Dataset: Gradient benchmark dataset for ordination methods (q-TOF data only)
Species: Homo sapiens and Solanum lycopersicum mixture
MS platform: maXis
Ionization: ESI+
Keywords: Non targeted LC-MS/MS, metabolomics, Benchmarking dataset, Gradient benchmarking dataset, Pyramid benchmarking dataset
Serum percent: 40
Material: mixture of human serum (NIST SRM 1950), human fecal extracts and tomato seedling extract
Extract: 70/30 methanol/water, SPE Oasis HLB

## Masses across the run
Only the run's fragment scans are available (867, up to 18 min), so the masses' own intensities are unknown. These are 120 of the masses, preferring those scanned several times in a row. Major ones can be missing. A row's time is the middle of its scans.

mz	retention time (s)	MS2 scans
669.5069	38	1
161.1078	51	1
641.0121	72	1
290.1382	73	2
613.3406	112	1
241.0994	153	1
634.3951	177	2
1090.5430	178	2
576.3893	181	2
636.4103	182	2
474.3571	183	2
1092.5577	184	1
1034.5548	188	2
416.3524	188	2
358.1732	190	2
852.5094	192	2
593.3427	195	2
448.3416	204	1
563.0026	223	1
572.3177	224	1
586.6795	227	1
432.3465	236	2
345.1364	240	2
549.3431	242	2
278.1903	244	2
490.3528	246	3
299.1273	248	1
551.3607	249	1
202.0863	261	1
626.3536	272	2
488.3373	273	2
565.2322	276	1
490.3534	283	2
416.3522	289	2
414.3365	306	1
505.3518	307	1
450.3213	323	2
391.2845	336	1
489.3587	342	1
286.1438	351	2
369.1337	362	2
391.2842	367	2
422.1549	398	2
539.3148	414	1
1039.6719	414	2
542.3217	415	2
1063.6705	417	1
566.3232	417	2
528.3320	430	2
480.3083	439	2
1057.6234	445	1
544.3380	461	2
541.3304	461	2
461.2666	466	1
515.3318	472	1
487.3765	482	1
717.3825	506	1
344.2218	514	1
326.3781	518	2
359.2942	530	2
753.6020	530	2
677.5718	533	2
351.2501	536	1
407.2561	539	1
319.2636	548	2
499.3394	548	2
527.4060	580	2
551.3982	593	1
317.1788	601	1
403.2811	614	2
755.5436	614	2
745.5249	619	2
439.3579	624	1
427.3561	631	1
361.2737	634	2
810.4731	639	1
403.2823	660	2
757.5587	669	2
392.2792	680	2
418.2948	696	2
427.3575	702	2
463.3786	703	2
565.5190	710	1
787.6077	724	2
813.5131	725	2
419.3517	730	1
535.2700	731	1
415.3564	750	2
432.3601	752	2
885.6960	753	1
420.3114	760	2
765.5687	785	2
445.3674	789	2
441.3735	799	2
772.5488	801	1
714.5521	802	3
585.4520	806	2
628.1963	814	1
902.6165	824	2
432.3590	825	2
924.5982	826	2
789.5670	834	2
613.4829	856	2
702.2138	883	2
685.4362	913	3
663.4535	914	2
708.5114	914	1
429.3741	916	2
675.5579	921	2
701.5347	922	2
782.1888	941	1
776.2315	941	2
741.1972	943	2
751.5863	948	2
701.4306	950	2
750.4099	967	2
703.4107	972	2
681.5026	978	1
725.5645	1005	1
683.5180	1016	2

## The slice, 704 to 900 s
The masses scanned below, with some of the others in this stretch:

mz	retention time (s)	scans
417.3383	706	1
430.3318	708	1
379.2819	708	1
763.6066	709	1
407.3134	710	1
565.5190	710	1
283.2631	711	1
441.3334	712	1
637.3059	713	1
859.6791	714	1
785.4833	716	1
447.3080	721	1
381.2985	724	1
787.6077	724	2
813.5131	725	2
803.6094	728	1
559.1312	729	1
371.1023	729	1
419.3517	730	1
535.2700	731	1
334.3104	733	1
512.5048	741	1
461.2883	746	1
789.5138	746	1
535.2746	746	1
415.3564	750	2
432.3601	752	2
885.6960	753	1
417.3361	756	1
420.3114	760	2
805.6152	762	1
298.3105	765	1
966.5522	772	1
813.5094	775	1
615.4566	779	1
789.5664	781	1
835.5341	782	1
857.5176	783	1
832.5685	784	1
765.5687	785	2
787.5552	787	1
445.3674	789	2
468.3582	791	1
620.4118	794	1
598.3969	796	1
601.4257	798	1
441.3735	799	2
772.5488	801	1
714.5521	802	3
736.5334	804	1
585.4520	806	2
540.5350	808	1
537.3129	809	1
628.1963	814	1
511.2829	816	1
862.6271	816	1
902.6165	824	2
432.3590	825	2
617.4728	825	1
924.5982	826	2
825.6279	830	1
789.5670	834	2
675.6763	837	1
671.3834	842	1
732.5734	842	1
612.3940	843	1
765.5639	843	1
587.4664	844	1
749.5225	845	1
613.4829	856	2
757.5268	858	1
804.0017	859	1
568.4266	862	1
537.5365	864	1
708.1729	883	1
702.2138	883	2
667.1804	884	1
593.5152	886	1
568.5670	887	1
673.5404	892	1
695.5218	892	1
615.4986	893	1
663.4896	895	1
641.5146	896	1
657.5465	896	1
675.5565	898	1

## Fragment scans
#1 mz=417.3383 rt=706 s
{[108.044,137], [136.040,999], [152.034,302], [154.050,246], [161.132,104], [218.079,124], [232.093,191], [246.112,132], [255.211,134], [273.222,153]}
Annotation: Best ion formula, uncertain: C27H45O3+. This scan alone may not settle the call. Much of the strong signal is not assigned to this ion.

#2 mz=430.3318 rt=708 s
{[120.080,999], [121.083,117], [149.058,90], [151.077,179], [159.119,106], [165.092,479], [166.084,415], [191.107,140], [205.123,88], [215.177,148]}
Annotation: Probably FA 18:1 amide of phenylalanine, C27H43NO3, as [M+H]+.
Annotated peaks:
  205.123 C13H17O2+
  191.107 C12H15O2+
  165.092 C10H13O2+
  120.080 C8H10N+

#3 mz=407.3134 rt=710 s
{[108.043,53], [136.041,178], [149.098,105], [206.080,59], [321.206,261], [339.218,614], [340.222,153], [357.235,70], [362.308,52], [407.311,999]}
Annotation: Ion formula C23H44NaO4+; adduct and structure open. Another ion of the same compound would help confirm this.

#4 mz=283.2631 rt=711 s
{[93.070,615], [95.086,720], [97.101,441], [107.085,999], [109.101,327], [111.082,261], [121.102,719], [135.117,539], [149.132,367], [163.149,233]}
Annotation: C18H35O2+; most likely C18H34O2 as [M+H]+. No structure assigned.
Annotated peaks:
  149.132 C11H17+
  135.117 C10H15+
  121.102 C9H13+
  109.101 C8H13+ (C10H22O2 lost)
  107.085 C8H11+
  97.101 C7H13+ (C11H22O2 lost)
  95.086 C7H11+ (C11H24O2 lost)
  93.070 C7H9+

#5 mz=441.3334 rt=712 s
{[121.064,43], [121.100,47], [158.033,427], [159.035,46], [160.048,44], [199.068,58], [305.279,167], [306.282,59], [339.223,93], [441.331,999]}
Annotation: Best ion formula, uncertain: C27H46NaO3+. This scan alone may not settle the call.

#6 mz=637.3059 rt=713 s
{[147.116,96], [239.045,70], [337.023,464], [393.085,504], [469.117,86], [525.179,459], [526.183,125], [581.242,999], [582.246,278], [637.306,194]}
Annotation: Best ion formula, uncertain: C33H51O8P2+.
Ranked candidates for C33H50O8P2 [M+H]+:
  CC(C)(C)c1ccc(OP2(=O)OCC3(CO2)COP(=O)(Oc2ccc(C(C)(C)C)cc2C(C)(C)C)OC3)c(C(C)(C)C)c1 0.47
  something else 0.53
Annotated peaks:
  637.306 precursor
  581.242 C29H43O8P2+ (C4H8 lost)
  525.179 C25H35O8P2+ (C8H16 lost)
  469.117 C21H27O8P2+ (C12H24 lost)
  393.085 C15H23O8P2+
  337.023 C11H15O8P2+
  239.045 C4H17O7P2+
  147.116 C11H15+

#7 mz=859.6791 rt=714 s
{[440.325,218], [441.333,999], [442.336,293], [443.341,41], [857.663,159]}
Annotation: Best ion formula, uncertain: C54H92NaO6+. Class: Steroids and steroid derivatives.
Annotated peaks:
  441.333 C27H46NaO3+
  440.325 C27H45NaO3+•

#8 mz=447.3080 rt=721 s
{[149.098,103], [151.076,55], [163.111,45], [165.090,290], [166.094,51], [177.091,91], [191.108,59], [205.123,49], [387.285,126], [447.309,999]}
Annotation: Best ion formula, uncertain: C25H44NaO5+.
Annotated peaks:
  447.309 precursor
  205.123 C13H17O2+
  177.091 C11H13O2+
  165.090 C10H13O2+
  163.111 C11H15O+
  151.076 C9H11O2+

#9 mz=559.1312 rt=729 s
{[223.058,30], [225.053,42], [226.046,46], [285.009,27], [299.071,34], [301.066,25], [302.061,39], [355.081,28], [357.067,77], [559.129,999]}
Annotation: Reads as siloxane background ion. This scan alone may not settle the call.

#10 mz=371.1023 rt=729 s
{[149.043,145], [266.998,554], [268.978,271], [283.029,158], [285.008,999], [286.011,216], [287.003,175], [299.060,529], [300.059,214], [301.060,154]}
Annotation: Reads as siloxane background ion.

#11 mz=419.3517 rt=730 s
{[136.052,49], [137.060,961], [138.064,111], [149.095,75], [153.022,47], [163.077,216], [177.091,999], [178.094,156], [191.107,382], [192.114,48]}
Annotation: Ranked ion formulas (unconfirmed): C27H47O3+, score 0.86. If C27H47O3+: peaks explained: 191.107 C12H15O2+, 177.091 C11H13O2+, 137.060 C8H9O2+. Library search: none.

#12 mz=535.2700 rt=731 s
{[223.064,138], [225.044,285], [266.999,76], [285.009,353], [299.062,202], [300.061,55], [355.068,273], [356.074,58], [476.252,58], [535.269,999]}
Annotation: Reads as siloxane background ion.

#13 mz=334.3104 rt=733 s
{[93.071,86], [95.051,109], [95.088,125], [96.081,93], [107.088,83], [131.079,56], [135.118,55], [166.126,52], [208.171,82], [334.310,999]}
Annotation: Best ion formula, uncertain: C22H40NO+.

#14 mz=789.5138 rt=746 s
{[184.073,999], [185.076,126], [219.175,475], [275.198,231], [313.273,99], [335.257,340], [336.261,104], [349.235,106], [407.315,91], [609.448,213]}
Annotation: Neutral losses: C6H12O6 to 609.448. Formula: undetermined. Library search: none.

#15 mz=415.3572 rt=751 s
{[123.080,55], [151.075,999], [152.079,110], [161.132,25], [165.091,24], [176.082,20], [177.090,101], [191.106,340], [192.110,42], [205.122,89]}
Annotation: C28H47O2+; most likely C28H46O2 as [M+H]+. No structure assigned.
Ranked candidates for C28H46O2 [M+H]+:
  CC(C)=CCCC(C)CCCC(C)CCCC1(C)CCc2cc(O)c(C)c(C)c2O1 0.25
  CC(C)=CCCC(C)CCCC(C)CCCC1(C)CCc2c(C)c(O)cc(C)c2O1 0.13
  something else 0.62
Annotated peaks:
  205.122 C13H17O2+
  191.106 C12H15O2+
  177.090 C11H13O2+
  151.075 C9H11O2+
  123.080 C8H11O+

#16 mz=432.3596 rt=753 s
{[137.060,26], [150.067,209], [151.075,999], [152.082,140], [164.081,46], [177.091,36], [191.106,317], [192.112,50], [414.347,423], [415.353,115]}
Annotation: Ranked ion formulas (unconfirmed): C26H46N3O2+, score 0.41. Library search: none.

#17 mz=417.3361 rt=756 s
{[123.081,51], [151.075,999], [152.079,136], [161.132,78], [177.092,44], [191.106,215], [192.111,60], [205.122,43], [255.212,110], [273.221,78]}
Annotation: Tentatively Tigogenin, CC1CCC2(OC1)OC1CC3C4CCC5CC(O)CCC5(C)C4CCC3(C)C1C2C or a related isomer (C27H44O3, [M+H]+). This scan alone may not settle the call.
Ranked candidates for C27H44O3 [M+H]+:
  Tigogenin, CC1CCC2(OC1)OC1CC3C4CCC5CC(O)CCC5(C)C4CCC3(C)C1C2C 0.31
  CC1CCC2(OC1)OC1CC3C4CCC5CCC(O)CC5(C)C4CCC3(C)C1C2C 0.17
  CC1CCC2(OC1)OC1CC3C4CCC5CCCCC5(C)C4CC(O)C3(C)C1C2C 0.06
  CC1=C(CCC(C)CO)OC2CC3C4CCC5CC(O)CCC5(C)C4CCC3(C)C12 0.04
  something else 0.42
Annotated peaks:
  273.221 C19H29O+ (C8H16O2 lost)
  255.212 C19H27+ (C8H18O3 lost)
  205.122 C13H17O2+
  191.106 C12H15O2+
  161.132 C12H17+
  151.075 C9H11O2+
  123.081 C8H11O+

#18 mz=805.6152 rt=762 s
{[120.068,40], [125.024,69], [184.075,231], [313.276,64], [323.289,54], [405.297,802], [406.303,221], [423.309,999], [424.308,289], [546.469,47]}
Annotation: Best ion formula, uncertain: C46H86NaO9+. Another ion of the same compound would help confirm this.
Annotated peaks:
  405.297 C23H42NaO4+
  125.024 C6H5O3+

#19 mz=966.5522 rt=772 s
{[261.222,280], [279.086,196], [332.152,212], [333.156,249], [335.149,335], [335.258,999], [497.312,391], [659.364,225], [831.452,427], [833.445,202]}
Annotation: Formula: undetermined. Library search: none.

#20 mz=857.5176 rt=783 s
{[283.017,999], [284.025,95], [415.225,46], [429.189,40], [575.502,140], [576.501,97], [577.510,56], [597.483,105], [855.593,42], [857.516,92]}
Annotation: Ion formula C43H79NaO13P+; adduct and structure open.

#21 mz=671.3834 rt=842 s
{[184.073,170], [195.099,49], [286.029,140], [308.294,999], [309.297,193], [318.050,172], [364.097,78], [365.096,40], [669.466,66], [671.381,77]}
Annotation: Best ion formula, uncertain: C38H56ClN2O6+.
Ranked candidates for C38H55ClN2O6 [M+H]+:
  CCCCCCCCC=CCCCCCCCC(=O)NCCOCc1nc(C)c(C(=O)OC)c(-c2ccccc2Cl)c1C(=O)OCC (in silico) 0.21
  something else 0.79
Annotated peaks:
  671.381 precursor
  308.294 C20H38NO+

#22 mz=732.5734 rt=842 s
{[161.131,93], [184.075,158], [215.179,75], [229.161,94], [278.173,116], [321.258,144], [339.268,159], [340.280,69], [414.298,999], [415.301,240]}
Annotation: C44H78NO7+; most likely C44H77NO7 as [M+H]+. No structure assigned.
Ranked candidates for C44H77NO7 [M+H]+:
  CCCCCCC(O)CCCCCCCCCCC(=O)OC1CCC2(C)C(CCC3C2CC(O)C2(C)C(C(C)CCC(=O)NCC(=O)O)CCC32)C1 (in silico) 0.16
  something else 0.84
Annotated peaks:
  414.298 C26H40NO3+
  339.268 C24H35O+
  321.258 C24H33+
  215.179 C16H23+
  184.075 C12H10NO+
  161.131 C12H17+

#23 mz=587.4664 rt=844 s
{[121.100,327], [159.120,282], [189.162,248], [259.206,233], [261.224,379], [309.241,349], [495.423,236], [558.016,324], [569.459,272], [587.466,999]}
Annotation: Best ion formula, uncertain: C37H63O5+. This scan alone may not settle the call.

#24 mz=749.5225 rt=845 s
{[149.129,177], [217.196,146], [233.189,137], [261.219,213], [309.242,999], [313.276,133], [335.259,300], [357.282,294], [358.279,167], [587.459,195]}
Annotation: Fragments with one fitting formula: 149.129 C6H17N2O2+. Formula: undetermined. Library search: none.

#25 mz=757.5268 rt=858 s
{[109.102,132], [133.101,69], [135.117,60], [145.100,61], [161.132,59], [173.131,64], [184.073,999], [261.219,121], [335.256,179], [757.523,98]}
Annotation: Fragments with one fitting formula: 161.132 C12H17+, 135.117 C10H15+, 133.101 C10H13+, 109.102 C8H13+. Formula: undetermined. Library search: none.

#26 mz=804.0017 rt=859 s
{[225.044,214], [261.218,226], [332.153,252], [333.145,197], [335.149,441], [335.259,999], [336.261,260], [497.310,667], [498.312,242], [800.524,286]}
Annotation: Formula: undetermined. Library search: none.

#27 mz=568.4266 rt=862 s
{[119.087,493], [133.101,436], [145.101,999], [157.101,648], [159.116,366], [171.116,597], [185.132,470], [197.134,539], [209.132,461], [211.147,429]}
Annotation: Best ion formula, uncertain: C40H55O2+. The selected precursor is its M+1 isotope peak.

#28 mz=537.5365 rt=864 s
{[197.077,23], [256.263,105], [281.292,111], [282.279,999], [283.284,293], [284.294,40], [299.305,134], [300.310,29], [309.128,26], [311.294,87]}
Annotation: Tentatively N-[2-(hexadecanoylamino)ethyl]hexadecanamide, CCCCCCCCCCCCCCCC(=O)NCCNC(=O)CCCCCCCCCCCCCCC or a related isomer (C34H68N2O2, [M+H]+).
Ranked candidates for C34H68N2O2 [M+H]+:
  N-[2-(hexadecanoylamino)ethyl]hexadecanamide, CCCCCCCCCCCCCCCC(=O)NCCNC(=O)CCCCCCCCCCCCCCC 0.39
  something else 0.61
Annotated peaks:
  311.294 C20H39O2+
  299.305 C18H39N2O+
  282.279 C18H36NO+
  256.263 C16H34NO+

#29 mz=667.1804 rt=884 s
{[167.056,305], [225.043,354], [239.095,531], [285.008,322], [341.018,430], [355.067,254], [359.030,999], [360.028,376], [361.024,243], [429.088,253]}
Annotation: Reads as siloxane background ion.

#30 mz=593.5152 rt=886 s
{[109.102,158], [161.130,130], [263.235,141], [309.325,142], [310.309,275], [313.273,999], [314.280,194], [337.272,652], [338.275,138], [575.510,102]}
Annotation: C37H69O5+; most likely C37H68O5 as [M+H]+. No structure assigned. Class: Glycerolipids. This scan alone may not settle the call.
Annotated peaks:
  337.272 C21H37O3+
  313.273 C19H37O3+
  109.102 C8H13+

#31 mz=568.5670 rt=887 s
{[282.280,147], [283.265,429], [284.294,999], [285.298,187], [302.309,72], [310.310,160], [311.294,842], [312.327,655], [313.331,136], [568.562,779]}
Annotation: Ranked ion formulas (unconfirmed): C36H74NO3+, score 0.83. The first would be C36H73NO3 as [M+H]+. If C36H74NO3+: assigned ions: 312.327 C20H42NO+, 311.294 C20H39O2+, 310.310 C20H40NO+, 284.294 C18H38NO+, 283.265 C18H35O2+, 282.280 C18H36NO+. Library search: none.

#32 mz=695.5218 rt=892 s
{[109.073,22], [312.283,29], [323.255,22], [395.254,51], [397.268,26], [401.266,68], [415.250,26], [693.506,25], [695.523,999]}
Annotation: C42H72NaO6+; most likely C42H72O6 as [M+Na]+. No structure assigned. Another ion of the same compound would help confirm this.
Annotated peaks:
  695.523 precursor
  415.250 C25H35O5+
  395.254 C24H36NaO3+
  323.255 C18H36NaO3+
  312.283 C23H36+•

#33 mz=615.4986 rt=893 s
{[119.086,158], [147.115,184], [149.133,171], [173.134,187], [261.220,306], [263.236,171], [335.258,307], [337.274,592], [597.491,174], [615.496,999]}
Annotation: Best ion formula, uncertain: C39H67O5+.

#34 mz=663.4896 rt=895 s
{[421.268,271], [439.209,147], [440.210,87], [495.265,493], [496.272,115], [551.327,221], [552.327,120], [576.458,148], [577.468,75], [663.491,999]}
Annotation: Best ion formula, uncertain: C36H68N2NaO7+.

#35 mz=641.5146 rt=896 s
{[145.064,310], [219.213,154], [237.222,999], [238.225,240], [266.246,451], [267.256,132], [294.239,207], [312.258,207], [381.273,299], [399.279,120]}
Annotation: Formula: undetermined. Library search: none.

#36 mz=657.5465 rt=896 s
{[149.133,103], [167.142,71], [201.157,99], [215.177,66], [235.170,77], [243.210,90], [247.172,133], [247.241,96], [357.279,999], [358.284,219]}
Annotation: C42H73O5+; most likely C42H72O5 as [M+H]+. No structure assigned.
Annotated peaks:
  357.279 C24H37O2+
  247.241 C18H31+
  243.210 C18H27+
  235.170 C15H23O2+
  167.142 C11H19O+
  149.133 C11H17+

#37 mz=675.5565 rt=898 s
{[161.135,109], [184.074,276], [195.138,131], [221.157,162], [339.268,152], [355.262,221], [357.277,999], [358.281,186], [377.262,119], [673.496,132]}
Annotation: Best ion formula, uncertain: C42H75O6+. This scan alone may not settle the call.

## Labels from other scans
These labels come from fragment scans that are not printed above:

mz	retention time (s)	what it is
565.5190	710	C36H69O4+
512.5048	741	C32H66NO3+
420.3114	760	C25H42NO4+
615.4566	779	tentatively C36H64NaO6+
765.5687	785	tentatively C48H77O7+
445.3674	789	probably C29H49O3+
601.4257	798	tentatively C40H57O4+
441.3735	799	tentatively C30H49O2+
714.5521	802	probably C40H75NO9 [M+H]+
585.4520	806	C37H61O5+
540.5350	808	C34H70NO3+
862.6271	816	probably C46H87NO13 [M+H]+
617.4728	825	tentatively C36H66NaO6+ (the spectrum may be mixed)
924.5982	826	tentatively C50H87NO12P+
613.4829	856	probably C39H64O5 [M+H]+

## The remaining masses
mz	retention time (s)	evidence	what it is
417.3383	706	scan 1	tentatively C27H45O3+ (the spectrum may be mixed)
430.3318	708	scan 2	likely FA 18:1 amide of phenylalanine, C27H43NO3 [M+H]+
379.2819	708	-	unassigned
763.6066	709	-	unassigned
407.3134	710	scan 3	probably C23H44NaO4+
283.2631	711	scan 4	probably C18H34O2 [M+H]+
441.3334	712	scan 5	tentatively C27H46NaO3+
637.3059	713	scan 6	tentatively C33H51O8P2+
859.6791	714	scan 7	tentatively C54H92NaO6+
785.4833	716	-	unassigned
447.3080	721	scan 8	tentatively C25H44NaO5+
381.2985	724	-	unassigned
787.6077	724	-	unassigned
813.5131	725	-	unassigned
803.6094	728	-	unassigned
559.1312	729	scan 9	probably a siloxane background ion
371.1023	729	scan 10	probably a siloxane background ion
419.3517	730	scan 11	unassigned
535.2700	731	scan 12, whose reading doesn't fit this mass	unassigned
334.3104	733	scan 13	tentatively C22H40NO+
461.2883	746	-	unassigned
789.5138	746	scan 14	unassigned
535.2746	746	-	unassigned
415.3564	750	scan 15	probably C28H46O2 [M+H]+
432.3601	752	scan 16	unassigned
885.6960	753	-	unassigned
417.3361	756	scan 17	tentatively Tigogenin or an isomer, C27H44O3 [M+H]+
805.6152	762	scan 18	tentatively C46H86NaO9+
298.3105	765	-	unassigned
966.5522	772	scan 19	unassigned
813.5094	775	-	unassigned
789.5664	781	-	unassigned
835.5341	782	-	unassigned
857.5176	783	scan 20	probably C43H79NaO13P+
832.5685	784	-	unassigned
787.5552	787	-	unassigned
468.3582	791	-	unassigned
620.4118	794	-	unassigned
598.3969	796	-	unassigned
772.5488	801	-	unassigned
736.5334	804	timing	probably [M+Na]+ of the molecule that gives 714.5521 (C40H75NO9)
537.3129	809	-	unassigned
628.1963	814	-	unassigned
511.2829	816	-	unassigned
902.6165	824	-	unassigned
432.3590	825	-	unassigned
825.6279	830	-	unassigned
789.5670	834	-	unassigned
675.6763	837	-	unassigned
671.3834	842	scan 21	tentatively C38H56ClN2O6+
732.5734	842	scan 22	probably C44H77NO7 [M+H]+
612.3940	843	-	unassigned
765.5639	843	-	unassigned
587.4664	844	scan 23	tentatively C37H63O5+
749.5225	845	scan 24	unassigned
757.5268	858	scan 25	unassigned
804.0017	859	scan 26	unassigned
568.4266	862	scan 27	perhaps an isotope peak of C40H55O2+
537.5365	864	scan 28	tentatively N-[2-(hexadecanoylamino)ethyl]hexadecanamide or an isomer, C34H68N2O2 [M+H]+, usually a lab contaminant
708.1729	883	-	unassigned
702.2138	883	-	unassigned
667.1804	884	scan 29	probably a siloxane background ion
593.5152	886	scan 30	probably C37H68O5 [M+H]+
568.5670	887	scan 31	unassigned
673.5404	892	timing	probably [M+H]+ of the molecule that gives 695.5218 (C42H72O6)
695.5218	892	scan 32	probably C42H72O6 [M+Na]+
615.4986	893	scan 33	tentatively C39H67O5+
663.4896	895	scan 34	tentatively C36H68N2NaO7+
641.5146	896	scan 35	unassigned
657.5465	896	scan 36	probably C42H72O5 [M+H]+
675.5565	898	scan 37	tentatively C42H75O6+

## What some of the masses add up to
- At 802 s, 2 masses probably come from one molecule, C40H75NO9: 714.5521 [M+H]+ and 736.5334 [M+Na]+.
- At 892 s, 2 masses probably come from one molecule, C42H72O6: 695.5218 [M+Na]+ and 673.5404 [M+H]+.